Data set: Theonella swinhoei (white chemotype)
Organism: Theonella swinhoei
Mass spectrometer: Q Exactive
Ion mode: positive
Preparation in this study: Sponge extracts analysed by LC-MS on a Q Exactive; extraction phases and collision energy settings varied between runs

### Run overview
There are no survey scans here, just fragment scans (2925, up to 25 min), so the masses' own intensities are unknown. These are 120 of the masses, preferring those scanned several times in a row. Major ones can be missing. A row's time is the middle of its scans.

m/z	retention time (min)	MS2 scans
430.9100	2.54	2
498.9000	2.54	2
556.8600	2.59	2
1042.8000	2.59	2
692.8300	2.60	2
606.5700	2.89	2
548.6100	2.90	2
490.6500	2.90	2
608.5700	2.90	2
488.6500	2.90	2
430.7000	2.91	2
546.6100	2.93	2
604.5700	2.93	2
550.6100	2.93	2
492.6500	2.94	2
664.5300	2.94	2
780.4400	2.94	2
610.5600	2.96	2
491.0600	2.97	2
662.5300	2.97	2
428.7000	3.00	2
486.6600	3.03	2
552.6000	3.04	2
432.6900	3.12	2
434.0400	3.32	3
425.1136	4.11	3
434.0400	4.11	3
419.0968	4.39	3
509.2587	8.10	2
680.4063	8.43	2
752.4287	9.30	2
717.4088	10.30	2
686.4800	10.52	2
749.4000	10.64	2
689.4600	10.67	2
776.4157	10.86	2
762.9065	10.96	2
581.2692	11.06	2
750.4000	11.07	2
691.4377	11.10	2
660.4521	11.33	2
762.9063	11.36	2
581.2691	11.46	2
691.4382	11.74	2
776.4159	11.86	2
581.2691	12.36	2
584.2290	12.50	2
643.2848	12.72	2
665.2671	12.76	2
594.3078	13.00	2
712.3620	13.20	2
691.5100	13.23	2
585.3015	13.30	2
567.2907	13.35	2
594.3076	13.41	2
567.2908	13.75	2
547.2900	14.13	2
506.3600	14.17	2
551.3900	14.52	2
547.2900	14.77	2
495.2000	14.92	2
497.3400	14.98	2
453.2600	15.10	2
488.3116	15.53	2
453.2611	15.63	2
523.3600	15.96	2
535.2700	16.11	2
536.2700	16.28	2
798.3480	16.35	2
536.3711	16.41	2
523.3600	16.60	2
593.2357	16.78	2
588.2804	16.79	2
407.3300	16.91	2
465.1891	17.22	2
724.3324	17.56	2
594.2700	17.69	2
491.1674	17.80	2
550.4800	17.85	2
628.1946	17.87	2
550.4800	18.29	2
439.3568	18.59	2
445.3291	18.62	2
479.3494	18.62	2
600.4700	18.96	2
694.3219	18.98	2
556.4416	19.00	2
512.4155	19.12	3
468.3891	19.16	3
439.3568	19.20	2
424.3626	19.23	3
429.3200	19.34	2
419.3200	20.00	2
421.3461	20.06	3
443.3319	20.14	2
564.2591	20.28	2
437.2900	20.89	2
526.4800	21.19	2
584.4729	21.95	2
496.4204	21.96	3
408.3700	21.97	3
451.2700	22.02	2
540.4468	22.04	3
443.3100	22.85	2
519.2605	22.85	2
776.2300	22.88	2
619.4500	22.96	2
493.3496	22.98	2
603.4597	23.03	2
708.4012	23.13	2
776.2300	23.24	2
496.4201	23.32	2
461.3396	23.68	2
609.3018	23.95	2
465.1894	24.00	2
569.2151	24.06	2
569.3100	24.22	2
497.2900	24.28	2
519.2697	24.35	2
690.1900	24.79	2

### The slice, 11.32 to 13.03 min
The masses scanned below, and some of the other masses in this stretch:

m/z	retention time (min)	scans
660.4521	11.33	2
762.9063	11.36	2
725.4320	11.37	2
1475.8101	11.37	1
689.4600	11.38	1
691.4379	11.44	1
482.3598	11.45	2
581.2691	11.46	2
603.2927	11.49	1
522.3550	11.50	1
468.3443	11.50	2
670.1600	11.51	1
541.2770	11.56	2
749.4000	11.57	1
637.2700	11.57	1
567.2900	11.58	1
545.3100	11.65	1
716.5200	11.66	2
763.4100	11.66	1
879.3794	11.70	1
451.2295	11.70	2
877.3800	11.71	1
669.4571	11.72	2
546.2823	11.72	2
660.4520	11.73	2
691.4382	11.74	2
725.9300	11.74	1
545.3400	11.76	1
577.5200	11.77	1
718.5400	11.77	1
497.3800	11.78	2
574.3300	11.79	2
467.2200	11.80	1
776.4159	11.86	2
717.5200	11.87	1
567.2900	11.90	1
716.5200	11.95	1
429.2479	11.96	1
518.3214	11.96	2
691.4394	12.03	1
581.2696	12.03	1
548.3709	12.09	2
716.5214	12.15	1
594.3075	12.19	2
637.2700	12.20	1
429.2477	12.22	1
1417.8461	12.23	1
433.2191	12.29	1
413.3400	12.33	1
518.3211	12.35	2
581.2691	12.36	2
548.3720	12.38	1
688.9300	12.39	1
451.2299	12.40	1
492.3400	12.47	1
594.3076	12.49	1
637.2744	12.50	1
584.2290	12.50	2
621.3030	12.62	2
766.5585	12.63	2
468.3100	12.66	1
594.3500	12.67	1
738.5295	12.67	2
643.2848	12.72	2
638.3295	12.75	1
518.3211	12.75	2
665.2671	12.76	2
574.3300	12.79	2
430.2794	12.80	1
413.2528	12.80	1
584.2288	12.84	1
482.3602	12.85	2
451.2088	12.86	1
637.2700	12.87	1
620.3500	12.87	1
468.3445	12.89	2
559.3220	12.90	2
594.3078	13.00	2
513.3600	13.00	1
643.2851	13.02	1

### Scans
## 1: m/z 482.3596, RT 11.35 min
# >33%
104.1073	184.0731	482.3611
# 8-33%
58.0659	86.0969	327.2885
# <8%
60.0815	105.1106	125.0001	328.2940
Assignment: C24H52NO6P, [M+H]+: LPC O-16:0 or an isomer (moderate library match).
Peak assignments:
- 482.3611: C24H53NO6P+ precursor
- 184.0731: C5H15NO4P+
- 125.0001: C2H6O4P+
- 104.1073: C5H14NO+
- 86.0969: C5H12N+
- 60.0815: C3H10N+

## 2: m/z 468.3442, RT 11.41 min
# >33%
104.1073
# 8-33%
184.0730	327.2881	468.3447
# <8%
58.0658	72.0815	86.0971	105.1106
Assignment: Small ions: 104.1073 C5H14NO+, 86.0971 C5H12N+. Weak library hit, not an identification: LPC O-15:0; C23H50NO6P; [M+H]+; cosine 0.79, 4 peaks.

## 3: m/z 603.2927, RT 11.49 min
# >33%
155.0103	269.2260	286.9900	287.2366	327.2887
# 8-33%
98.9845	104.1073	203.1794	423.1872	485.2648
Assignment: Small ions: 104.1073 C5H14NO+.

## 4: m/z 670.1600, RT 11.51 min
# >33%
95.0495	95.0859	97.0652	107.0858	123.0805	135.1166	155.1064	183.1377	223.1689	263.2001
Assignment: Small ions: 135.1166 C10H15+, 107.0858 C8H11+, 97.0652 C6H9O+, 95.0859 C7H11+, 95.0495 C6H7O+.

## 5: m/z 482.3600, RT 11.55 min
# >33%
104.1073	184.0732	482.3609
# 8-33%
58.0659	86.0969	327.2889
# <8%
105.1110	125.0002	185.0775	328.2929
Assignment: Level 3: C24H52NO6P | [M+H]+ | LPC O-16:0 or isomer.
Peak assignments:
- 482.3609: C24H53NO6P+ precursor
- 184.0732: C5H15NO4P+
- 125.0002: C2H6O4P+
- 104.1073: C5H14NO+
- 86.0969: C5H12N+

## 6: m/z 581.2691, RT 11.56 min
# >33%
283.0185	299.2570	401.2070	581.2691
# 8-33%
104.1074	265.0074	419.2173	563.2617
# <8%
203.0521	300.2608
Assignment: Small ions: 104.1074 C5H14NO+.

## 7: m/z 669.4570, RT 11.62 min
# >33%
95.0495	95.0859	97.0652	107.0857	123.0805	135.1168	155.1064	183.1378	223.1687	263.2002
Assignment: Small ions: 135.1168 C10H15+, 107.0857 C8H11+, 97.0652 C6H9O+, 95.0859 C7H11+, 95.0495 C6H7O+.

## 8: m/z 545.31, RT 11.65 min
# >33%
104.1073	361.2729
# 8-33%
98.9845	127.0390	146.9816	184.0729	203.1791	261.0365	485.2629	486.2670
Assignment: Small ions: 104.1073 C5H14NO+.

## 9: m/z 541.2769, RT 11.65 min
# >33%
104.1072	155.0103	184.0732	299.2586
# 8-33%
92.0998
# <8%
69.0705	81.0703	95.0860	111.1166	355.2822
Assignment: Small ions: 111.1166 C8H15+, 104.1072 C5H14NO+, 95.0860 C7H11+, 81.0703 C6H9+, 69.0705 C5H9+.

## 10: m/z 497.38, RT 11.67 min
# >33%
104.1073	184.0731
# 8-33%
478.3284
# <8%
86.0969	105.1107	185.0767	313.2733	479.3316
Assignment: Tentatively the lipid LPC O-17:0 (C25H54NO6P, [M+H]+). What was isolated is the M+1 isotope of that ion.

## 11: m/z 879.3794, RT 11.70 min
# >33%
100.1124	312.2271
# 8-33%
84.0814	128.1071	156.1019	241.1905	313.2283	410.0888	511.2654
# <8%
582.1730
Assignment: Small ions: 128.1071 C7H14NO+, 100.1124 C6H14N+, 84.0814 C5H10N+.

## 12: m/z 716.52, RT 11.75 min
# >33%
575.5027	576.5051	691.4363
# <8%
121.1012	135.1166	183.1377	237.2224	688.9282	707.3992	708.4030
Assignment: PE 34:2, C39H74NO8P, [M+H]+; phosphatidylethanolamine by its class-specific fragments.
Peak assignments:
- 575.5027: C37H67O4+
- 237.2224: C16H29O+
- 183.1377: C11H19O2+

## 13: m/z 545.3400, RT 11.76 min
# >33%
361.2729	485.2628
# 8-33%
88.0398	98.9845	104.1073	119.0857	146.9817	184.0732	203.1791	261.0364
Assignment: Probably LPC 18:1, C26H52NO7P, as [M+Na]+. What was isolated is the M+1 isotope of that ion.

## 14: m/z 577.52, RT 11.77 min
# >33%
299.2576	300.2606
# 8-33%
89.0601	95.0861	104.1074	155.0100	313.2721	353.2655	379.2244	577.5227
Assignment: Small ions: 104.1074 C5H14NO+, 95.0861 C7H11+, 89.0601 C4H9O2+.

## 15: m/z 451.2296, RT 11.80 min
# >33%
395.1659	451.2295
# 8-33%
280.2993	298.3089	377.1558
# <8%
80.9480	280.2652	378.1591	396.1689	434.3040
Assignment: Unassigned.

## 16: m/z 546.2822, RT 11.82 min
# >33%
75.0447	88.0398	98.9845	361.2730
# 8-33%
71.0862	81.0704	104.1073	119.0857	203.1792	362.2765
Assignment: Small ions: 119.0857 C9H11+, 104.1073 C5H14NO+, 88.0398 C3H6NO2+, 81.0704 C6H9+, 75.0447 C3H7O2+, 71.0862 C5H11+.

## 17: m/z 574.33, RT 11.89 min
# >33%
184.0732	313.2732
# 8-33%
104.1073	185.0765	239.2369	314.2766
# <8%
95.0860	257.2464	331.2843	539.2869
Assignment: Small ions: 104.1073 C5H14NO+, 95.0860 C7H11+.

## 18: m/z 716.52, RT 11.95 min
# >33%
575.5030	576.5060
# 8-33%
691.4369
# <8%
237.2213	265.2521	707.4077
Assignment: PE 34:2, C39H74NO8P, [M+H]+; phosphatidylethanolamine by its class-specific fragments.
Peak assignments:
- 575.5030: C37H67O4+
- 237.2213: C16H29O+

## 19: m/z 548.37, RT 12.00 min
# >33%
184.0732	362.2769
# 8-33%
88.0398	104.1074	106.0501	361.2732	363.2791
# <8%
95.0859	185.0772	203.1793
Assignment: [M+H]+ of LPC 20:2, C28H54NO7P (rule-based lipid annotation).
Peak assignments:
- 203.1793: C15H23+
- 184.0732: C5H15NO4P+
- 106.0501: C3H8NO3+
- 104.1074: C5H14NO+
- 95.0859: C7H11+
- 88.0398: C3H6NO2+

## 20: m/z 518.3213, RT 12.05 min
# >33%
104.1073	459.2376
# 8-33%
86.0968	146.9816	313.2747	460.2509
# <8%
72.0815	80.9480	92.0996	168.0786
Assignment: [M+Na]+ of C24H50NO7P. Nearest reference: LPC 16:0; the fit is partial.
Peak assignments:
- 313.2747: C19H37O3+
- 146.9816: C2H5NaO4P+
- 104.1073: C5H14NO+
- 86.0968: C5H12N+

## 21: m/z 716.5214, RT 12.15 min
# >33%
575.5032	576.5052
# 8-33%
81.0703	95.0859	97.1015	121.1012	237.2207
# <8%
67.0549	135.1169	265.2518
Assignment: phosphatidylethanolamine; PE 34:2; C39H74NO8P; [M+H]+.
Peak assignments:
- 575.5032: C37H67O4+
- 135.1169: C10H15+
- 121.1012: C9H13+
- 97.1015: C7H13+
- 95.0859: C7H11+
- 81.0703: C6H9+
- 67.0549: C5H7+

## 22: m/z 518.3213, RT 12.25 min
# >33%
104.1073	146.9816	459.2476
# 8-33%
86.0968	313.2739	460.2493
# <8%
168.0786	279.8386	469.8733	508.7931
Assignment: LPC 16:0, C24H50NO7P, [M+Na]+ (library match).
Peak assignments:
- 459.2476: C21H41NaO7P+ (loss of C3H9N)
- 313.2739: C19H37O3+
- 146.9816: C2H5NaO4P+
- 104.1073: C5H14NO+
- 86.0968: C5H12N+

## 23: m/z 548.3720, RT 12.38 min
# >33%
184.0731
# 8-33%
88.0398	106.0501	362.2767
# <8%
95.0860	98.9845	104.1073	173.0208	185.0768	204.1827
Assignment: lysophosphatidylcholine; LPC 20:2; C28H54NO7P; [M+H]+.
Peak assignments:
- 184.0731: C5H15NO4P+
- 173.0208: C3H10O6P+
- 106.0501: C3H8NO3+
- 104.1073: C5H14NO+
- 98.9845: H4O4P+
- 95.0860: C7H11+
- 88.0398: C3H6NO2+

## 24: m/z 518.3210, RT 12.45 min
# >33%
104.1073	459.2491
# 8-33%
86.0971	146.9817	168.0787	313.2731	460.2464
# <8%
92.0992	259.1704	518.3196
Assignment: LPC 16:0, C24H50NO7P, [M+Na]+ (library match).
Peak assignments:
- 518.3196: C24H50NNaO7P+ precursor
- 460.2464: C20H40NNaO7P+ (loss of C4H10)
- 459.2491: C21H41NaO7P+ (loss of C3H9N)
- 146.9817: C2H5NaO4P+
- 104.1073: C5H14NO+
- 86.0971: C5H12N+

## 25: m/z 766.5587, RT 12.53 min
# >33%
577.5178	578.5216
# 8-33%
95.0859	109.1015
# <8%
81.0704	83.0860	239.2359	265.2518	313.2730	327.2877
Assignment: PG 34:1, C40H77O10P, [M+NH4]+; phosphatidylglycerol (or its isomer BMP) by its class-specific fragments. Only the total of carbons and double bonds is known.
Peak assignments:
- 109.1015: C8H13+
- 95.0859: C7H11+
- 81.0704: C6H9+

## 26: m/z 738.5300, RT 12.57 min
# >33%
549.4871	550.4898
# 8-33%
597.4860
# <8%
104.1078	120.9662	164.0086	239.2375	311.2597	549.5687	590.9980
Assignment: PG 32:1, C38H73O10P, [M+NH4]+; phosphatidylglycerol (or its isomer BMP) by its class-specific fragments.
Peak assignments:
- 597.4860: C32H70O7P+
- 549.4871: C35H65O4+
- 311.2597: C19H35O3+

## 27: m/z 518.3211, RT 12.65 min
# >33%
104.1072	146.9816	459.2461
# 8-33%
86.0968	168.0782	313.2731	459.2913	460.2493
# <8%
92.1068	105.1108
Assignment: LPC 16:0, C24H50NO7P, [M+Na]+ (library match).
Peak assignments:
- 146.9816: C2H5NaO4P+
- 104.1072: C5H14NO+
- 86.0968: C5H12N+

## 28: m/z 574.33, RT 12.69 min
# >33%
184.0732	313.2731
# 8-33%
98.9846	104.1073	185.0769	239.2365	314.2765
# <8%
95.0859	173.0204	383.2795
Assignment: Small ions: 104.1073 C5H14NO+, 95.0859 C7H11+.

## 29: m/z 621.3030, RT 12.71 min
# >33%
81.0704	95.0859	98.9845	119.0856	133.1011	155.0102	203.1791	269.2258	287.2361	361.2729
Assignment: Small ions: 133.1011 C10H13+, 119.0856 C9H11+, 95.0859 C7H11+, 81.0704 C6H9+.

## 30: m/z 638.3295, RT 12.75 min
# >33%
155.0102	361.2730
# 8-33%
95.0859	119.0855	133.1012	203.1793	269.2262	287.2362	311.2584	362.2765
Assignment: Small ions: 133.1012 C10H13+, 119.0855 C9H11+, 95.0859 C7H11+.

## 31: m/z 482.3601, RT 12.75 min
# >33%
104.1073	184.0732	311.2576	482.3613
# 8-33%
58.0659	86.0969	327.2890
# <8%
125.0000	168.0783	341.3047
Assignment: Small ions: 104.1073 C5H14NO+, 86.0969 C5H12N+, 58.0659 C3H8N+.

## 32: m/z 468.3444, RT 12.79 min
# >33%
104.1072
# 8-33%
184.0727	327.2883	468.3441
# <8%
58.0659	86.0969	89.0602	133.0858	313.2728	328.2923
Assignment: Small ions: 104.1072 C5H14NO+, 58.0659 C3H8N+.

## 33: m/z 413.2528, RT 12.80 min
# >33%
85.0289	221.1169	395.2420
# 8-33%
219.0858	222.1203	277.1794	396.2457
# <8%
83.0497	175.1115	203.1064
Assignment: Small ions: 85.0289 C4H5O2+, 83.0497 C5H7O+.

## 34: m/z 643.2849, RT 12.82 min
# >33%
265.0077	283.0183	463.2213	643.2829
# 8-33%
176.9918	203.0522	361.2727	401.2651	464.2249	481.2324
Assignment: Unknown.

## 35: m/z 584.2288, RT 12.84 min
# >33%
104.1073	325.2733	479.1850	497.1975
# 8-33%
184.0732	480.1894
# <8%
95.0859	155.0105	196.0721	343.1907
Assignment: Small ions: 104.1073 C5H14NO+, 95.0859 C7H11+.

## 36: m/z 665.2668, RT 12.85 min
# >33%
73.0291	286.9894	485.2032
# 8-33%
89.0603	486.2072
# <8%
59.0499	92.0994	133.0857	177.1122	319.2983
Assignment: Small ions: 89.0603 C4H9O2+, 73.0291 C3H5O2+.

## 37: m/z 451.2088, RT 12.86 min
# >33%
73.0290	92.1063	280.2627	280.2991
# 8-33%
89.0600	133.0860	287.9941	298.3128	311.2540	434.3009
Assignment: Small ions: 89.0600 C4H9O2+, 73.0290 C3H5O2+.

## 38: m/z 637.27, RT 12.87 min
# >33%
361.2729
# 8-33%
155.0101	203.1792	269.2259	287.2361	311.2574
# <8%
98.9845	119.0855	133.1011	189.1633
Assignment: Small ions: 133.1011 C10H13+, 119.0855 C9H11+.

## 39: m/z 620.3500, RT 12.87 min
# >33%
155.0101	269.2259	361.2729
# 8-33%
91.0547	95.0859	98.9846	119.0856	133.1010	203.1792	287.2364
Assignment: Small ions: 133.1010 C10H13+, 119.0856 C9H11+, 95.0859 C7H11+, 91.0547 C7H7+.

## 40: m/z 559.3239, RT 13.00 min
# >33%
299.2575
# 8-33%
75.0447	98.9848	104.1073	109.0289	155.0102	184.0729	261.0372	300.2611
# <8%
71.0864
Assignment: Small ions: 109.0289 C6H5O2+, 104.1073 C5H14NO+, 75.0447 C3H7O2+.

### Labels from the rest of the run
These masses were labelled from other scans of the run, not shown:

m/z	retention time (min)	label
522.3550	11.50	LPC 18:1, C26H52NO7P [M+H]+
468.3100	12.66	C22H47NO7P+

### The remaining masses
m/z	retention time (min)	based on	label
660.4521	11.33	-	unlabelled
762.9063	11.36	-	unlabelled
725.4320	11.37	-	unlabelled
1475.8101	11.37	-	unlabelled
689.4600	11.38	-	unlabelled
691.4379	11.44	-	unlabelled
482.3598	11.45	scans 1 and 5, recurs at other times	tentatively LPC O-16:0 or an isomer, C24H52NO6P [M+H]+ (perhaps background, or a peak's tail)
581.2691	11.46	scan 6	unlabelled
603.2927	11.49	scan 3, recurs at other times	unlabelled (perhaps background, or a peak's tail)
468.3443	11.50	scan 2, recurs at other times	unlabelled (perhaps background, or a peak's tail)
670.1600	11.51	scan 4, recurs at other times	unlabelled (perhaps background, or a peak's tail)
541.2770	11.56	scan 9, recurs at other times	unlabelled (perhaps background, or a peak's tail)
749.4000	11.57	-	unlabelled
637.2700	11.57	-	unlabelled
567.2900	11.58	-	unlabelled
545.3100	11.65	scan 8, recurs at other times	unlabelled (perhaps background, or a peak's tail)
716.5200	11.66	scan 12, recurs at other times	PE 34:2, C39H74NO8P [M+H]+ (perhaps background, or a peak's tail)
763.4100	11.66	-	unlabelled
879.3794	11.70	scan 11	unlabelled
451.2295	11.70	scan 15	unlabelled
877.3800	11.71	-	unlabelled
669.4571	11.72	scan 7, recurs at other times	unlabelled (perhaps background, or a peak's tail)
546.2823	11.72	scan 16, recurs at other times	unlabelled (perhaps background, or a peak's tail)
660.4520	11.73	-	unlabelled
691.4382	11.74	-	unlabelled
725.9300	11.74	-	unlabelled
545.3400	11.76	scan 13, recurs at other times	perhaps an isotope peak of C26H52NNaO7P+ (perhaps background, or a peak's tail)
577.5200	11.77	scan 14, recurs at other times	unlabelled (perhaps background, or a peak's tail)
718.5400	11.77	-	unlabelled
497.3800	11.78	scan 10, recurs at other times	perhaps an isotope peak of C25H55NO6P+ (perhaps background, or a peak's tail)
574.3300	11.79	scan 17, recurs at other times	unlabelled (perhaps background, or a peak's tail)
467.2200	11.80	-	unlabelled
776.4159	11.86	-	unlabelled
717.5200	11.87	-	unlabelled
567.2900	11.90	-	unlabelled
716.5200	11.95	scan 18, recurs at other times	PE 34:2, C39H74NO8P [M+H]+ (perhaps background, or a peak's tail)
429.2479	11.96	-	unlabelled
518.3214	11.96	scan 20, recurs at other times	tentatively LPC 16:0 or an isomer, C24H50NO7P [M+Na]+ (perhaps background, or a peak's tail)
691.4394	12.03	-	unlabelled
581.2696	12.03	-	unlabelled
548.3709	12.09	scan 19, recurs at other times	LPC 20:2, C28H54NO7P [M+H]+ (perhaps background, or a peak's tail)
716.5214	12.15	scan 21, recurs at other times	PE 34:2, C39H74NO8P [M+H]+ (perhaps background, or a peak's tail)
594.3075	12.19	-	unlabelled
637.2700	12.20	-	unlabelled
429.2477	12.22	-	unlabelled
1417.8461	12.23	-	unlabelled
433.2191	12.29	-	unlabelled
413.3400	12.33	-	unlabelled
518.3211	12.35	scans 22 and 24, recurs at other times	putatively LPC 16:0, C24H50NO7P [M+Na]+ (perhaps background, or a peak's tail)
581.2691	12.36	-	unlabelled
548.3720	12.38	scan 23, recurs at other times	LPC 20:2, C28H54NO7P [M+H]+ (perhaps background, or a peak's tail)
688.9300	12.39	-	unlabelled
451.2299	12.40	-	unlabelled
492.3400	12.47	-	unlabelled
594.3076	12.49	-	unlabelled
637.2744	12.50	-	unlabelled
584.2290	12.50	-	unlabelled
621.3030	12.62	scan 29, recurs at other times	unlabelled (perhaps background, or a peak's tail)
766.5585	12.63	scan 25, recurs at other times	PG 34:1 or its isomer BMP, C40H77O10P [M+NH4]+ (perhaps background, or a peak's tail)
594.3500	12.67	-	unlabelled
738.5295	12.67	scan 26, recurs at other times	PG 32:1 or its isomer BMP, C38H73O10P [M+NH4]+ (perhaps background, or a peak's tail)
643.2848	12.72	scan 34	unlabelled
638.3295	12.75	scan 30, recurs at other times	unlabelled (perhaps background, or a peak's tail)
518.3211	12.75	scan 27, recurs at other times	putatively LPC 16:0, C24H50NO7P [M+Na]+ (perhaps background, or a peak's tail)
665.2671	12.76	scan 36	unlabelled
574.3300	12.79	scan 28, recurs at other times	unlabelled (perhaps background, or a peak's tail)
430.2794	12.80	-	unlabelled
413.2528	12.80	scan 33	unlabelled
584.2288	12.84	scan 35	unlabelled
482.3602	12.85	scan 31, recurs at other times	unlabelled (perhaps background, or a peak's tail)
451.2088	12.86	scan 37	unlabelled
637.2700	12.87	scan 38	unlabelled
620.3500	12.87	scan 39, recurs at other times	unlabelled (perhaps background, or a peak's tail)
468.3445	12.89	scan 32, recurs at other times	unlabelled (perhaps background, or a peak's tail)
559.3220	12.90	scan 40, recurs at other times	unlabelled (perhaps background, or a peak's tail)
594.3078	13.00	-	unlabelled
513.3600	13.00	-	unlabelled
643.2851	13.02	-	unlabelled